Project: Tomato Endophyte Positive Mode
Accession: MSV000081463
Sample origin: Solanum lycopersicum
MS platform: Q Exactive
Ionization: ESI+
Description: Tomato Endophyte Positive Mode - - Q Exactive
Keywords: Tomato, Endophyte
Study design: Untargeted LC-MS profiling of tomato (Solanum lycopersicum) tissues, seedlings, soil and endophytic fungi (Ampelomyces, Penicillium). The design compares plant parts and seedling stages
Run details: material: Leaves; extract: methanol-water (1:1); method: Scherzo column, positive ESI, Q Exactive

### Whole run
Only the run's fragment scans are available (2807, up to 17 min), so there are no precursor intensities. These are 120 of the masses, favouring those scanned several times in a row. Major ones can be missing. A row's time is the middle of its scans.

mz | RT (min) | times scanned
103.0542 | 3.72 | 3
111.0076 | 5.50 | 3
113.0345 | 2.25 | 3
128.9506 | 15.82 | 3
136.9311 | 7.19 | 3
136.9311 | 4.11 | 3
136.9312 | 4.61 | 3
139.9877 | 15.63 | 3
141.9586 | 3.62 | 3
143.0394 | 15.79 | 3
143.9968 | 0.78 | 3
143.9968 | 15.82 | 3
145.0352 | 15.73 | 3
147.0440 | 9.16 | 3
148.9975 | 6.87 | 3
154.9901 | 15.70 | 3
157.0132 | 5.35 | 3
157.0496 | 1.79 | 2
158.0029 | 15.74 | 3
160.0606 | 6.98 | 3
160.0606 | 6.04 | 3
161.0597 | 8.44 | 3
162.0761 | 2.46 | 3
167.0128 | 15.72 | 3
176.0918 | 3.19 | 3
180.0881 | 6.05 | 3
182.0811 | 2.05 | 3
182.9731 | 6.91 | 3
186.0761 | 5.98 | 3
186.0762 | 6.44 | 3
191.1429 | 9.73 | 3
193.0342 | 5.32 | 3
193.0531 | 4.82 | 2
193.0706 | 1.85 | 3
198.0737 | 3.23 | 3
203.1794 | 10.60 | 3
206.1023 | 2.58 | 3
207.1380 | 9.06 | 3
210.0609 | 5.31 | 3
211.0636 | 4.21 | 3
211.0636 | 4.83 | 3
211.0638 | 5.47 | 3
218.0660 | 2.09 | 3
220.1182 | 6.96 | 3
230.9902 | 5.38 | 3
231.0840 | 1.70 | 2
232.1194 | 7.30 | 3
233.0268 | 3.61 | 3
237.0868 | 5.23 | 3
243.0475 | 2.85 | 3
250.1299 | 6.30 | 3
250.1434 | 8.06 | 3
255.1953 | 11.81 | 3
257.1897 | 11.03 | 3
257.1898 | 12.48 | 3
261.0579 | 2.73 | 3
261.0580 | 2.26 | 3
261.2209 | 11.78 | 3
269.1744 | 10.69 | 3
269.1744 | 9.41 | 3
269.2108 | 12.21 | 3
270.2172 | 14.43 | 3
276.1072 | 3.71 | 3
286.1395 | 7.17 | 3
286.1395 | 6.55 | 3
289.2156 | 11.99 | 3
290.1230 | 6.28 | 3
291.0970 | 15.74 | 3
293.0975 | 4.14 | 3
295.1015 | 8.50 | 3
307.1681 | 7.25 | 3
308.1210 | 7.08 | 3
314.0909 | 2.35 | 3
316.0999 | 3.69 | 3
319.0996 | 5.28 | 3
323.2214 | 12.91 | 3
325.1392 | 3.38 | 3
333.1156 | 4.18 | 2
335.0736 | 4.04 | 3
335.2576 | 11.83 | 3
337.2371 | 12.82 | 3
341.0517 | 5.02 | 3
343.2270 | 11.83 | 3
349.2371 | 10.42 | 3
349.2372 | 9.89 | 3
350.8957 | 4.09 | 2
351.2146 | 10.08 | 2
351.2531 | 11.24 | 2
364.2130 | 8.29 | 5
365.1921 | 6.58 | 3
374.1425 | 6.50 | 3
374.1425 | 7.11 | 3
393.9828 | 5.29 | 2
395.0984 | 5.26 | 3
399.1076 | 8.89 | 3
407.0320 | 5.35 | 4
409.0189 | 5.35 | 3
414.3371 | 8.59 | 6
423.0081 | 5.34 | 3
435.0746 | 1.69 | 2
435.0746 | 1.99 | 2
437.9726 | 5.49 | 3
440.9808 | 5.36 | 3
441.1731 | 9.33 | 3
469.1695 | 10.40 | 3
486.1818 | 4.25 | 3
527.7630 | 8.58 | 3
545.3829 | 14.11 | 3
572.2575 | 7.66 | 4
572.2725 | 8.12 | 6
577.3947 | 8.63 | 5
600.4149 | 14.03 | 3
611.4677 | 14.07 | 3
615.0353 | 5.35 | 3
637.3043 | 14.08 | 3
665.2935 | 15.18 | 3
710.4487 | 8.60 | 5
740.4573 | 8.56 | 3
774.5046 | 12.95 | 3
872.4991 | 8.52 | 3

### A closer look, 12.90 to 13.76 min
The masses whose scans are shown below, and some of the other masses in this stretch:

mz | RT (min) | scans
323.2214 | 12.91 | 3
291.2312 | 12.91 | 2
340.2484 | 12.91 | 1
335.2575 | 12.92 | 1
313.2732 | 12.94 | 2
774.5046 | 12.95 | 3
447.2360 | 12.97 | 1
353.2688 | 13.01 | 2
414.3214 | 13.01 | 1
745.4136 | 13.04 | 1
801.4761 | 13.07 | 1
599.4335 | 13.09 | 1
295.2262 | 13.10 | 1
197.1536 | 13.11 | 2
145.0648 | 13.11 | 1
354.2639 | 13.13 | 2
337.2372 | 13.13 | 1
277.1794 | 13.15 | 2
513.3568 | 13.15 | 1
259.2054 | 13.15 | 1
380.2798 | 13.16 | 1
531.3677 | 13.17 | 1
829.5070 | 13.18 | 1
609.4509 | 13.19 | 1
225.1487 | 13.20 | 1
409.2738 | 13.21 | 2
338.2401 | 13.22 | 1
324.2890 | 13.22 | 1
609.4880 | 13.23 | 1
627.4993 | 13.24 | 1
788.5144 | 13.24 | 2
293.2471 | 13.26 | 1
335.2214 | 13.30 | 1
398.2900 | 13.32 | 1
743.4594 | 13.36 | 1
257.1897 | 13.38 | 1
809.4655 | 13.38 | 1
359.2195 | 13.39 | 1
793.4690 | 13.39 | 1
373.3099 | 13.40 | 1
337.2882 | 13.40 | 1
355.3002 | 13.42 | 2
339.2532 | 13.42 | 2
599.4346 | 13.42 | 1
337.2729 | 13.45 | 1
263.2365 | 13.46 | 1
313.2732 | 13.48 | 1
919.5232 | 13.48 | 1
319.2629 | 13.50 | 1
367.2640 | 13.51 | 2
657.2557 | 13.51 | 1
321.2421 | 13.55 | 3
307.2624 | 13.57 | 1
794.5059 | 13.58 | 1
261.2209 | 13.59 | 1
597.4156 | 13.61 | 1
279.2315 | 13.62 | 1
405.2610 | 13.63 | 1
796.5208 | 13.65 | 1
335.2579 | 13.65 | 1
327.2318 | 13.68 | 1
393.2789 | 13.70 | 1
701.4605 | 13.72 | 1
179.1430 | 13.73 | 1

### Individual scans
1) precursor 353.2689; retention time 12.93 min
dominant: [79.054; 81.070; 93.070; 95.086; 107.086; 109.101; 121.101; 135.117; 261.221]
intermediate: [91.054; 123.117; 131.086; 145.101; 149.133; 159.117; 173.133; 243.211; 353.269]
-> A weak lead: MG 18:3, C21H36O4, [M+H]+. (p = 0.57).
Peaks: 353.269 C21H37O4+ (precursor) | 261.221 C18H29O+ (C3H8O3 lost) | 243.211 C18H27+ | 173.133 C13H17+ | 159.117 C12H15+ | 149.133 C11H17+ | 145.101 C11H13+ | 135.117 C10H15+ | 131.086 C10H11+ | 123.117 C9H15+ | 121.101 C9H13+ | 109.101 C8H13+ | 107.086 C8H11+ | 95.086 C7H11+ | 93.070 C7H9+ | 91.054 C7H7+ | 81.070 C6H9+ | 79.054 C6H7+

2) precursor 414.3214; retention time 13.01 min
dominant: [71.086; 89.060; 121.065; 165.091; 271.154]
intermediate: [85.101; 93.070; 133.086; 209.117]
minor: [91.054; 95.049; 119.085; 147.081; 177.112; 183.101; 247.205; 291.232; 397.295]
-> Ion C23H44NO5+, likely [M+NH4]+ of C23H40O5; structure open. (p = 0.99).
Peaks: 397.295 C23H41O5+ (NH3 lost) | 271.154 C14H23O5+ (C9H21N lost) | 209.117 C12H17O3+ | 165.091 C10H13O2+ | 147.081 C10H11O+ | 121.065 C8H9O+ | 95.049 C6H7O+ | 93.070 C7H9+ | 91.054 C7H7+ | 85.101 C6H13+ | 71.086 C5H11+

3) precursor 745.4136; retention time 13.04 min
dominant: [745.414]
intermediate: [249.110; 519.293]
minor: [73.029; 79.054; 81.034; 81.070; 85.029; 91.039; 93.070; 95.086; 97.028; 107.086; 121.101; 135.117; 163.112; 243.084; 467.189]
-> Ion formula probably C39H62NaO12+. (p = 0.59).
Peaks: 745.414 C39H62NaO12+ (precursor) | 467.189 C21H32NaO10+ | 249.110 C12H18NaO4+ | 243.084 C9H16NaO6+ | 163.112 C11H15O+ | 135.117 C10H15+ | 121.101 C9H13+ | 107.086 C8H11+ | 97.028 C5H5O2+ | 95.086 C7H11+ | 93.070 C7H9+ | 91.039 C3H7O3+ | 85.029 C4H5O2+ | 81.070 C6H9+ | 81.034 C5H5O+ | 79.054 C6H7+ | 73.029 C3H5O2+

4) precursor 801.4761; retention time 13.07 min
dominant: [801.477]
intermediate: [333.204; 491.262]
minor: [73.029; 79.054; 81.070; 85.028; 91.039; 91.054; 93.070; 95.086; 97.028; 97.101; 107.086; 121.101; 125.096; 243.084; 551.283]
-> Ion C43H70NaO12+, likely [M+Na]+ of C43H70O12; structure open. (p = 0.74).
Peaks: 801.477 C43H70NaO12+ (precursor) | 551.283 C27H44NaO10+ | 491.262 C25H40NaO8+ | 333.204 C18H30NaO4+ | 243.084 C9H16NaO6+ | 125.096 C8H13O+ | 121.101 C9H13+ | 107.086 C8H11+ | 97.101 C7H13+ | 97.028 C5H5O2+ | 95.086 C7H11+ | 93.070 C7H9+ | 91.054 C7H7+ | 91.039 C3H7O3+ | 85.028 C4H5O2+ | 81.070 C6H9+ | 79.054 C6H7+ | 73.029 C3H5O2+

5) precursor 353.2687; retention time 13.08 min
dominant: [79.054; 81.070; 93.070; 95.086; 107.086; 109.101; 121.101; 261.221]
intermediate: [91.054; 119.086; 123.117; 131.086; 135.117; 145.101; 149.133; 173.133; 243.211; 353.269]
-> A weak lead: MG 18:3, C21H36O4, [M+H]+. (p = 0.57).
Peaks: 353.269 C21H37O4+ (precursor) | 261.221 C18H29O+ (C3H8O3 lost) | 243.211 C18H27+ | 173.133 C13H17+ | 149.133 C11H17+ | 145.101 C11H13+ | 135.117 C10H15+ | 131.086 C10H11+ | 123.117 C9H15+ | 121.101 C9H13+ | 119.086 C9H11+ | 109.101 C8H13+ | 107.086 C8H11+ | 95.086 C7H11+ | 93.070 C7H9+ | 91.054 C7H7+ | 81.070 C6H9+ | 79.054 C6H7+

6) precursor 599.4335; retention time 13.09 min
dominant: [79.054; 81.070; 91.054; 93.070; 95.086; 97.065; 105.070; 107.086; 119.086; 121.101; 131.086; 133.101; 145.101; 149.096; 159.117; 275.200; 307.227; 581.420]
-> Ranked ion formulas (unconfirmed): C34H63O6S+, score 0.23. Small ions: 159.117 C12H15+, 149.096 C10H13O+, 145.101 C11H13+, 133.101 C10H13+, 131.086 C10H11+, 121.101 C9H13+, 119.086 C9H11+, 107.086 C8H11+, 105.070 C8H9+, 97.065 C6H9O+, 95.086 C7H11+, 93.070 C7H9+, 91.054 C7H7+, 81.070 C6H9+, 79.054 C6H7+. Possible markers: 91.054 (benzyl or tropylium).

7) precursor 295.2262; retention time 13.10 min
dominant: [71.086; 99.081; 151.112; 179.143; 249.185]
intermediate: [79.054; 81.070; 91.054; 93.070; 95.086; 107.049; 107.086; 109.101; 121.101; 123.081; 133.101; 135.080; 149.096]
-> Ion C18H31O3+, likely [M+H]+ of C18H30O3; structure open. A better scan would help confirm this. (p = 0.87).
Peaks: 249.185 C16H25O2+ (C2H6O lost) | 179.143 C12H19O+ (C6H12O2 lost) | 151.112 C10H15O+ (C8H16O2 lost) | 149.096 C10H13O+ (C8H18O2 lost) | 135.080 C9H11O+ (C9H20O2 lost) | 133.101 C10H13+ (C8H18O3 lost) | 123.081 C8H11O+ (C10H20O2 lost) | 121.101 C9H13+ (C9H18O3 lost) | 109.101 C8H13+ (C10H18O3 lost) | 107.086 C8H11+ (C10H20O3 lost) | 107.049 C7H7O+ (C11H24O2 lost) | 99.081 C6H11O+ (C12H20O2 lost) | 95.086 C7H11+ | 93.070 C7H9+ | 91.054 C7H7+ | 81.070 C6H9+ | 79.054 C6H7+ | 71.086 C5H11+
Ranked candidates for C18H30O3 [M+H]+: 0.22 8-(5-hexylfuran-2-yl)octanoic acid, CCCCCCc1ccc(CCCCCCCC(=O)O)o1 | 0.78 other

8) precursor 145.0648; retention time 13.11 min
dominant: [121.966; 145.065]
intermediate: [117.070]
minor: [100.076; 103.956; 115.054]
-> The ion is C10H9O+. Much of the strong signal is not assigned to this ion.

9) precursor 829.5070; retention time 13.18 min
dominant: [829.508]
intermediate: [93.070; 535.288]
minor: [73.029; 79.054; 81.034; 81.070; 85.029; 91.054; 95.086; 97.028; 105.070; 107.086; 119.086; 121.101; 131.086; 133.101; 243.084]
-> Small ions: 133.101 C10H13+, 131.086 C10H11+, 121.101 C9H13+, 119.086 C9H11+, 107.086 C8H11+, 105.070 C8H9+, 97.028 C5H5O2+, 95.086 C7H11+, 93.070 C7H9+, 91.054 C7H7+, 85.029 C4H5O2+, 81.070 C6H9+, 81.034 C5H5O+, 79.054 C6H7+, 73.029 C3H5O2+. Possible markers: 91.054 (benzyl or tropylium).

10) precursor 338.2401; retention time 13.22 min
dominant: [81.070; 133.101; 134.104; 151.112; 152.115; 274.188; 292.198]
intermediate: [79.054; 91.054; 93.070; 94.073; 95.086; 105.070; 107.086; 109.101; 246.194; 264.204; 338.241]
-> The ion is C20H33O4+. What was isolated is the M+1 isotope of that ion.

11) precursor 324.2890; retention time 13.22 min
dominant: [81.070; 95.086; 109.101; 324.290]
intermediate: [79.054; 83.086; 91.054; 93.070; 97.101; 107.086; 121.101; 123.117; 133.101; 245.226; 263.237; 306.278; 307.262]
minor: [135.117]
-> Ion C20H38NO2+, likely [M+H]+ of C20H37NO2; structure open. (p = 0.97).
Peaks: 324.290 C20H38NO2+ (precursor) | 307.262 C20H35O2+ (NH3 lost) | 306.278 C20H36NO+ (H2O lost) | 263.237 C18H31O+ (C2H7NO lost) | 245.226 C18H29+ | 135.117 C10H15+ (C10H23NO2 lost) | 133.101 C10H13+ | 123.117 C9H15+ | 121.101 C9H13+ | 109.101 C8H13+ | 107.086 C8H11+ | 97.101 C7H13+ | 95.086 C7H11+ | 93.070 C7H9+ | 91.054 C7H7+ | 83.086 C6H11+ | 81.070 C6H9+ | 79.054 C6H7+

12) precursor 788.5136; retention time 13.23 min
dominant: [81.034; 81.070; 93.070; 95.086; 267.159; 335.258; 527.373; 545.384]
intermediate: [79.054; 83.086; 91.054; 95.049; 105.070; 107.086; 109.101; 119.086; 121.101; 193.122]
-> Small ions: 121.101 C9H13+, 119.086 C9H11+, 109.101 C8H13+, 107.086 C8H11+, 105.070 C8H9+, 95.086 C7H11+, 95.049 C6H7O+, 93.070 C7H9+, 91.054 C7H7+, 83.086 C6H11+, 81.070 C6H9+, 81.034 C5H5O+, 79.054 C6H7+. Possible markers: 91.054 (benzyl or tropylium).

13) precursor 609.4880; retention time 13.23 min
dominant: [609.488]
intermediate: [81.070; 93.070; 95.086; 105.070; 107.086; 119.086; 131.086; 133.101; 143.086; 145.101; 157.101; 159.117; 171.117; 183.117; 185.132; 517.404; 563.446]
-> Ion formula probably C40H65O4+. A better scan would help confirm this. (p = 0.72).
Peaks: 609.488 C40H65O4+ (precursor) | 563.446 C38H59O3+ (C2H6O lost) | 185.132 C14H17+ | 183.117 C14H15+ | 171.117 C13H15+ | 159.117 C12H15+ | 157.101 C12H13+ | 145.101 C11H13+ | 143.086 C11H11+ | 133.101 C10H13+ | 131.086 C10H11+ | 119.086 C9H11+ | 107.086 C8H11+ | 105.070 C8H9+ | 95.086 C7H11+ | 93.070 C7H9+ | 81.070 C6H9+

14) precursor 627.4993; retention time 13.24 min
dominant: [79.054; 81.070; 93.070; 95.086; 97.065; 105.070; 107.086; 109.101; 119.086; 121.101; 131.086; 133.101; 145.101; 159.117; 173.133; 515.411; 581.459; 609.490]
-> Ion formula probably C40H67O5+.
Peaks: 609.490 C40H65O4+ (H2O lost) | 581.459 C38H61O4+ (C2H6O lost) | 515.411 C33H55O4+ (C7H12O lost) | 173.133 C13H17+ | 159.117 C12H15+ | 145.101 C11H13+ | 133.101 C10H13+ | 131.086 C10H11+ | 121.101 C9H13+ | 119.086 C9H11+ | 109.101 C8H13+ | 107.086 C8H11+ | 105.070 C8H9+ | 97.065 C6H9O+ | 95.086 C7H11+ | 93.070 C7H9+ | 81.070 C6H9+ | 79.054 C6H7+

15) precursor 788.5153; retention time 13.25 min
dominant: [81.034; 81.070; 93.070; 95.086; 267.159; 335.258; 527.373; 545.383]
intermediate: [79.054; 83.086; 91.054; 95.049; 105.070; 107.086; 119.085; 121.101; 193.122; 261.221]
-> Small ions: 121.101 C9H13+, 119.085 C9H11+, 107.086 C8H11+, 105.070 C8H9+, 95.086 C7H11+, 95.049 C6H7O+, 93.070 C7H9+, 91.054 C7H7+, 83.086 C6H11+, 81.070 C6H9+, 81.034 C5H5O+, 79.054 C6H7+. Possible markers: 91.054 (benzyl or tropylium).

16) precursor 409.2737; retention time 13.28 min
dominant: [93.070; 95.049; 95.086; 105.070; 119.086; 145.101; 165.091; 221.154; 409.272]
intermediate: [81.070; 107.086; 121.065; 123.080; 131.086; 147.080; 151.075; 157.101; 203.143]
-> Ion C27H37O3+, likely [M+H]+ of C27H36O3; structure open. (p = 0.82). Likely class: Prenol lipids.
Peaks: 409.272 C27H37O3+ (precursor) | 221.154 C14H21O2+ (C13H16O lost) | 203.143 C14H19O+ | 165.091 C10H13O2+ | 157.101 C12H13+ | 151.075 C9H11O2+ | 147.080 C10H11O+ | 145.101 C11H13+ | 131.086 C10H11+ | 123.080 C8H11O+ | 121.065 C8H9O+ | 119.086 C9H11+ | 107.086 C8H11+ | 105.070 C8H9+ | 95.086 C7H11+ | 95.049 C6H7O+ | 93.070 C7H9+ | 81.070 C6H9+
Ranked candidates for C27H36O3 [M+H]+: 0.23 Apo-10'-violaxanthal, CC(C=CC=O)=CC=CC=C(C)C=CC=C(C)C=CC12OC1(C)CC(O)CC2(C)C | 0.05 CC(C=CC=O)=CC=CC=C(C)C=CC=C(C)C1C=C2C(C)(C)CC(O)CC2(C)O1 (in silico) | 0.03 CC(=O)CCCC(C)(C)C(=O)C=CC(C)=CC=CC(C)=CC=CC=C(C)C=CC=O | 0.69 other

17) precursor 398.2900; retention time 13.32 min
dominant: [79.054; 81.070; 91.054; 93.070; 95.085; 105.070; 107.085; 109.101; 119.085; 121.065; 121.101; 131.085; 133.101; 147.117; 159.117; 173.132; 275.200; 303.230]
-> Ion C22H40NO5+, likely [M+NH4]+ of C22H36O5; structure open. (p = 0.85).
Peaks: 173.132 C13H17+ | 159.117 C12H15+ | 147.117 C11H15+ | 133.101 C10H13+ | 131.085 C10H11+ | 121.101 C9H13+ | 121.065 C8H9O+ | 119.085 C9H11+ | 109.101 C8H13+ | 107.085 C8H11+ | 105.070 C8H9+ | 95.085 C7H11+ | 93.070 C7H9+ | 91.054 C7H7+ | 81.070 C6H9+ | 79.054 C6H7+

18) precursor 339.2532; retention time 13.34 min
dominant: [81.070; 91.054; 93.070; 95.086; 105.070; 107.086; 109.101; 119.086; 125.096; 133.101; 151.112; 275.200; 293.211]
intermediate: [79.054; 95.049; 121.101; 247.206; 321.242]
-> A weak lead: FA 18:3;O2 ethyl ester, C20H34O4, [M+H]+. (p = 0.50).
Peaks: 321.242 C20H33O3+ (H2O lost) | 293.211 C18H29O3+ (C2H6O lost) | 275.200 C18H27O2+ | 247.206 C17H27O+ (C3H8O3 lost) | 151.112 C10H15O+ (C10H20O3 lost) | 133.101 C10H13+ | 125.096 C8H13O+ | 121.101 C9H13+ | 119.086 C9H11+ | 109.101 C8H13+ | 107.086 C8H11+ | 105.070 C8H9+ | 95.086 C7H11+ | 95.049 C6H7O+ | 93.070 C7H9+ | 91.054 C7H7+ | 81.070 C6H9+ | 79.054 C6H7+

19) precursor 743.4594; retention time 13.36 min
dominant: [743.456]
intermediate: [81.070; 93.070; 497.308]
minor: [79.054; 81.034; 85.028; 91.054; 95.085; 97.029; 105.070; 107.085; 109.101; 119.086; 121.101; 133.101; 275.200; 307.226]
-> Ranked ion formulas (unconfirmed): C40H63N4O9+, score 0.27. Small ions: 133.101 C10H13+, 121.101 C9H13+, 119.086 C9H11+, 109.101 C8H13+, 107.085 C8H11+, 105.070 C8H9+, 97.029 C5H5O2+, 95.085 C7H11+, 93.070 C7H9+, 91.054 C7H7+, 85.028 C4H5O2+, 81.070 C6H9+, 81.034 C5H5O+, 79.054 C6H7+. Possible markers: 91.054 (benzyl or tropylium).

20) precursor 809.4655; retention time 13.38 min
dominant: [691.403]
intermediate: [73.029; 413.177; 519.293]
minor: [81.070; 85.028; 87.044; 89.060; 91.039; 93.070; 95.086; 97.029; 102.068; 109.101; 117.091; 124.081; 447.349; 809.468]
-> Small ions: 117.091 C6H13O2+, 109.101 C8H13+, 97.029 C5H5O2+, 93.070 C7H9+, 89.060 C4H9O2+, 85.028 C4H5O2+, 81.070 C6H9+, 73.029 C3H5O2+.

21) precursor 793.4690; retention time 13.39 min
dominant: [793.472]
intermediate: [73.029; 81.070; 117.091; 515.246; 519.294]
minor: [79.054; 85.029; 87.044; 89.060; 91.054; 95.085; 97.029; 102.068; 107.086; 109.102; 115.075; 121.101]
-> Small ions: 121.101 C9H13+, 117.091 C6H13O2+, 115.075 C6H11O2+, 109.102 C8H13+, 107.086 C8H11+, 97.029 C5H5O2+, 95.085 C7H11+, 91.054 C7H7+, 89.060 C4H9O2+, 87.044 C4H7O2+, 85.029 C4H5O2+, 81.070 C6H9+, 79.054 C6H7+, 73.029 C3H5O2+. Possible markers: 91.054 (benzyl or tropylium), 89.060 (polyethylene glycol unit).

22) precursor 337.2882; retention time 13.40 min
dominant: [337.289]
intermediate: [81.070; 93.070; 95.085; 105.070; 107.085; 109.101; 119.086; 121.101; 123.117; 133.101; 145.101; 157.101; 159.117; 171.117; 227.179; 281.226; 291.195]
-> Ion formula probably C25H37+. (p = 0.77).
Peaks: 337.289 C25H37+ (precursor) | 281.226 C21H29+ (C4H8 lost) | 227.179 C17H23+ (C8H14 lost) | 171.117 C13H15+ (C12H22 lost) | 159.117 C12H15+ (C13H22 lost) | 157.101 C12H13+ (C13H24 lost) | 145.101 C11H13+ (C14H24 lost) | 133.101 C10H13+ | 123.117 C9H15+ | 121.101 C9H13+ | 119.086 C9H11+ | 109.101 C8H13+ | 107.085 C8H11+ | 105.070 C8H9+ | 95.085 C7H11+ | 93.070 C7H9+ | 81.070 C6H9+

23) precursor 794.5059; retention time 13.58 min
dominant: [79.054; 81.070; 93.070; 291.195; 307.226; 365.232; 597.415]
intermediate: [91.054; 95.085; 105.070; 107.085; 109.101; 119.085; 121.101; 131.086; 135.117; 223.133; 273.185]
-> Ion C43H72NO12+, likely [M+NH4]+ of C43H68O12; structure open. (p = 0.90).
Peaks: 597.415 C37H57O6+ (C6H15NO6 lost) | 365.232 C21H33O5+ | 307.226 C19H31O3+ | 291.195 C18H27O3+ | 273.185 C18H25O2+ | 223.133 C13H19O3+ | 135.117 C10H15+ | 131.086 C10H11+ | 121.101 C9H13+ | 119.085 C9H11+ | 109.101 C8H13+ | 107.085 C8H11+ | 105.070 C8H9+ | 95.085 C7H11+ | 93.070 C7H9+ | 91.054 C7H7+ | 81.070 C6H9+ | 79.054 C6H7+

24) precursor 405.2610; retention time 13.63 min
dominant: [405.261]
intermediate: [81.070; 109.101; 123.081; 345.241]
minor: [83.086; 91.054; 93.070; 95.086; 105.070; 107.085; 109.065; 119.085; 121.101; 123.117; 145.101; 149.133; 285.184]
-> Ion formula probably C22H38NaO5+. (p = 0.89).
Peaks: 405.261 C22H38NaO5+ (precursor) | 345.241 C20H34NaO3+ (C2H4O2 lost) | 285.184 C19H25O2+ | 149.133 C11H17+ | 145.101 C11H13+ | 123.117 C9H15+ | 123.081 C8H11O+ | 121.101 C9H13+ | 119.085 C9H11+ | 109.101 C8H13+ | 109.065 C7H9O+ | 107.085 C8H11+ | 105.070 C8H9+ | 95.086 C7H11+ | 93.070 C7H9+ | 91.054 C7H7+ | 83.086 C6H11+ | 81.070 C6H9+

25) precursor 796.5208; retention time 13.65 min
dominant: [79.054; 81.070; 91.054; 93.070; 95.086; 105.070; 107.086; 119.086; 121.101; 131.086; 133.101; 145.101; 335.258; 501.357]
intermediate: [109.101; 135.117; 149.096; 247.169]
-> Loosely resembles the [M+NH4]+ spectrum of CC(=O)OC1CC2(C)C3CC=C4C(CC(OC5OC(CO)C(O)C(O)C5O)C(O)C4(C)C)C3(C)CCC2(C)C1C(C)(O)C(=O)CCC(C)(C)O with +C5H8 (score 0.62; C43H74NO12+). Small ions: 149.096 C10H13O+, 145.101 C11H13+, 135.117 C10H15+, 133.101 C10H13+, 131.086 C10H11+, 121.101 C9H13+, 119.086 C9H11+, 109.101 C8H13+, 107.086 C8H11+, 105.070 C8H9+, 95.086 C7H11+, 93.070 C7H9+, 91.054 C7H7+, 81.070 C6H9+, 79.054 C6H7+. Possible markers: 91.054 (benzyl or tropylium).

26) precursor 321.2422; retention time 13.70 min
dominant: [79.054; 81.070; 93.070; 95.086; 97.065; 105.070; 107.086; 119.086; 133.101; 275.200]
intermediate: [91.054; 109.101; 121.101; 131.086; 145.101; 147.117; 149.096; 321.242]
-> A weak lead: FA 18:4;O ethyl ester, C20H32O3, [M+H]+. (p = 0.69).
Peaks: 321.242 C20H33O3+ (precursor) | 275.200 C18H27O2+ (C2H6O lost) | 149.096 C10H13O+ (C10H20O2 lost) | 147.117 C11H15+ (C9H18O3 lost) | 145.101 C11H13+ (C9H20O3 lost) | 133.101 C10H13+ (C10H20O3 lost) | 131.086 C10H11+ (C10H22O3 lost) | 121.101 C9H13+ | 119.086 C9H11+ | 109.101 C8H13+ | 107.086 C8H11+ | 105.070 C8H9+ | 97.065 C6H9O+ | 95.086 C7H11+ | 93.070 C7H9+ | 91.054 C7H7+ | 81.070 C6H9+ | 79.054 C6H7+

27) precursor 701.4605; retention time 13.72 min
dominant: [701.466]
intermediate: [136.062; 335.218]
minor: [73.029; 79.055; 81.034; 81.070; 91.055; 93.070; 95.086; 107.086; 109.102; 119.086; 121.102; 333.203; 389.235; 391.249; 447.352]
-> Ion formula probably C41H65O9+. Another ion of the same compound would help confirm this. (p = 0.55).
Peaks: 701.466 C41H65O9+ (precursor) | 391.249 C23H35O5+ | 121.102 C9H13+ | 119.086 C9H11+ | 109.102 C8H13+ | 107.086 C8H11+ | 95.086 C7H11+ | 93.070 C7H9+ | 91.055 C7H7+ | 81.070 C6H9+ | 81.034 C5H5O+ | 79.055 C6H7+ | 73.029 C3H5O2+

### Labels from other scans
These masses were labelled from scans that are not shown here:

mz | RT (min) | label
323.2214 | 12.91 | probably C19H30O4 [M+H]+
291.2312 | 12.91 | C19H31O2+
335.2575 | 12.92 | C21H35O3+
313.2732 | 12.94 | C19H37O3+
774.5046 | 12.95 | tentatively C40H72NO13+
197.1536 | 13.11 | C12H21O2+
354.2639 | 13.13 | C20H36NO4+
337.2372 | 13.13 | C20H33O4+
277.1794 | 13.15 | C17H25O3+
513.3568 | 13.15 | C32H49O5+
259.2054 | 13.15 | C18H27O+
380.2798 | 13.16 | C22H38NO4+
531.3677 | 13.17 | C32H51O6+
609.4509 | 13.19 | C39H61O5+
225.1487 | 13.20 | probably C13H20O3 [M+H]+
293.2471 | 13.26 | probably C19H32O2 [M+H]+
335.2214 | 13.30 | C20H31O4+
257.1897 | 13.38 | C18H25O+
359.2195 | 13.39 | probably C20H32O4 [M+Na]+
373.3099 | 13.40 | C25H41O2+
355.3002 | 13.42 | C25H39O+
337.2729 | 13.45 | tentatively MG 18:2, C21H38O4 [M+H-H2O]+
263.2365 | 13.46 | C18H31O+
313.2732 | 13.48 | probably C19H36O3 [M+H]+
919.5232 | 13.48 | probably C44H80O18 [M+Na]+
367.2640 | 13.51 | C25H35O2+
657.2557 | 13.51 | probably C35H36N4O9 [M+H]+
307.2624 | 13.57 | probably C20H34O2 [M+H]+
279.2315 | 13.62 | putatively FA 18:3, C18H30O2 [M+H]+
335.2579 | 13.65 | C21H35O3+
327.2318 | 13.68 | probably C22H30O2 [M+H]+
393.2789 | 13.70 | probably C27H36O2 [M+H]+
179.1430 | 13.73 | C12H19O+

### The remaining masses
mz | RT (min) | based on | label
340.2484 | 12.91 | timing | probably [M+NH4]+ of the molecule that gives 323.2214 (C19H30O4)
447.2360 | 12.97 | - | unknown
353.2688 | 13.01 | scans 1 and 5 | tentatively MG 18:3, C21H36O4 [M+H]+
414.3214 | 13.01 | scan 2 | probably C23H40O5 [M+NH4]+
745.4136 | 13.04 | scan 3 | tentatively C39H62NaO12+
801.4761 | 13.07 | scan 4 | probably C43H70O12 [M+Na]+
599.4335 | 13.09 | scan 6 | unknown
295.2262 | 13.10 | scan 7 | probably C18H30O3 [M+H]+
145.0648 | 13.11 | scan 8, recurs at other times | probably C10H9O+ (the spectrum may be mixed) (perhaps background, or a peak's tail)
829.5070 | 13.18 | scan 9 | unknown
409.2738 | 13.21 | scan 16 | probably C27H36O3 [M+H]+
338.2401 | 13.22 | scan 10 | perhaps an isotope peak of C20H33O4+
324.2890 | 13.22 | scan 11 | probably C20H37NO2 [M+H]+
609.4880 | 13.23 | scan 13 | tentatively C40H65O4+
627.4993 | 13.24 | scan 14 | tentatively C40H67O5+
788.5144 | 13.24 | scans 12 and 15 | unknown
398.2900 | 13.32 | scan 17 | probably C22H36O5 [M+NH4]+
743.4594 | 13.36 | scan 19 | unknown
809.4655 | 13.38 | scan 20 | unknown
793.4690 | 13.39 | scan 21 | unknown
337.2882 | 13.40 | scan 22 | tentatively C25H37+
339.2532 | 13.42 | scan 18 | tentatively FA 18:3;O2 ethyl ester, C20H34O4 [M+H]+
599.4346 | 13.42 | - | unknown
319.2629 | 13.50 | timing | probably [M+H-2H2O]+ of the molecule that gives 337.2729 (tentatively MG 18:2)
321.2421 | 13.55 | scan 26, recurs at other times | tentatively FA 18:4;O ethyl ester, C20H32O3 [M+H]+ (perhaps background, or a peak's tail)
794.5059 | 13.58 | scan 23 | probably C43H68O12 [M+NH4]+
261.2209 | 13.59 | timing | probably [M+H-H2O]+ of the molecule that gives 279.2315 (putatively FA 18:3)
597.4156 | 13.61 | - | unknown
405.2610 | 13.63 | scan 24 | tentatively C22H38NaO5+
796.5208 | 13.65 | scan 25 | unknown
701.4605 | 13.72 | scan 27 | tentatively C41H65O9+

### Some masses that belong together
- At 12.91 min, 2 masses probably come from one molecule, C19H30O4: 323.2214 [M+H]+ and 340.2484 [M+NH4]+.
- At 13.45 min, 2 masses probably come from one molecule, tentatively MG 18:2 (C21H38O4): 337.2729 [M+H-H2O]+ and 319.2629 [M+H-2H2O]+.
- At 13.62 min, 2 masses probably come from one molecule, putatively FA 18:3 (C18H30O2): 279.2315 [M+H]+ and 261.2209 [M+H-H2O]+.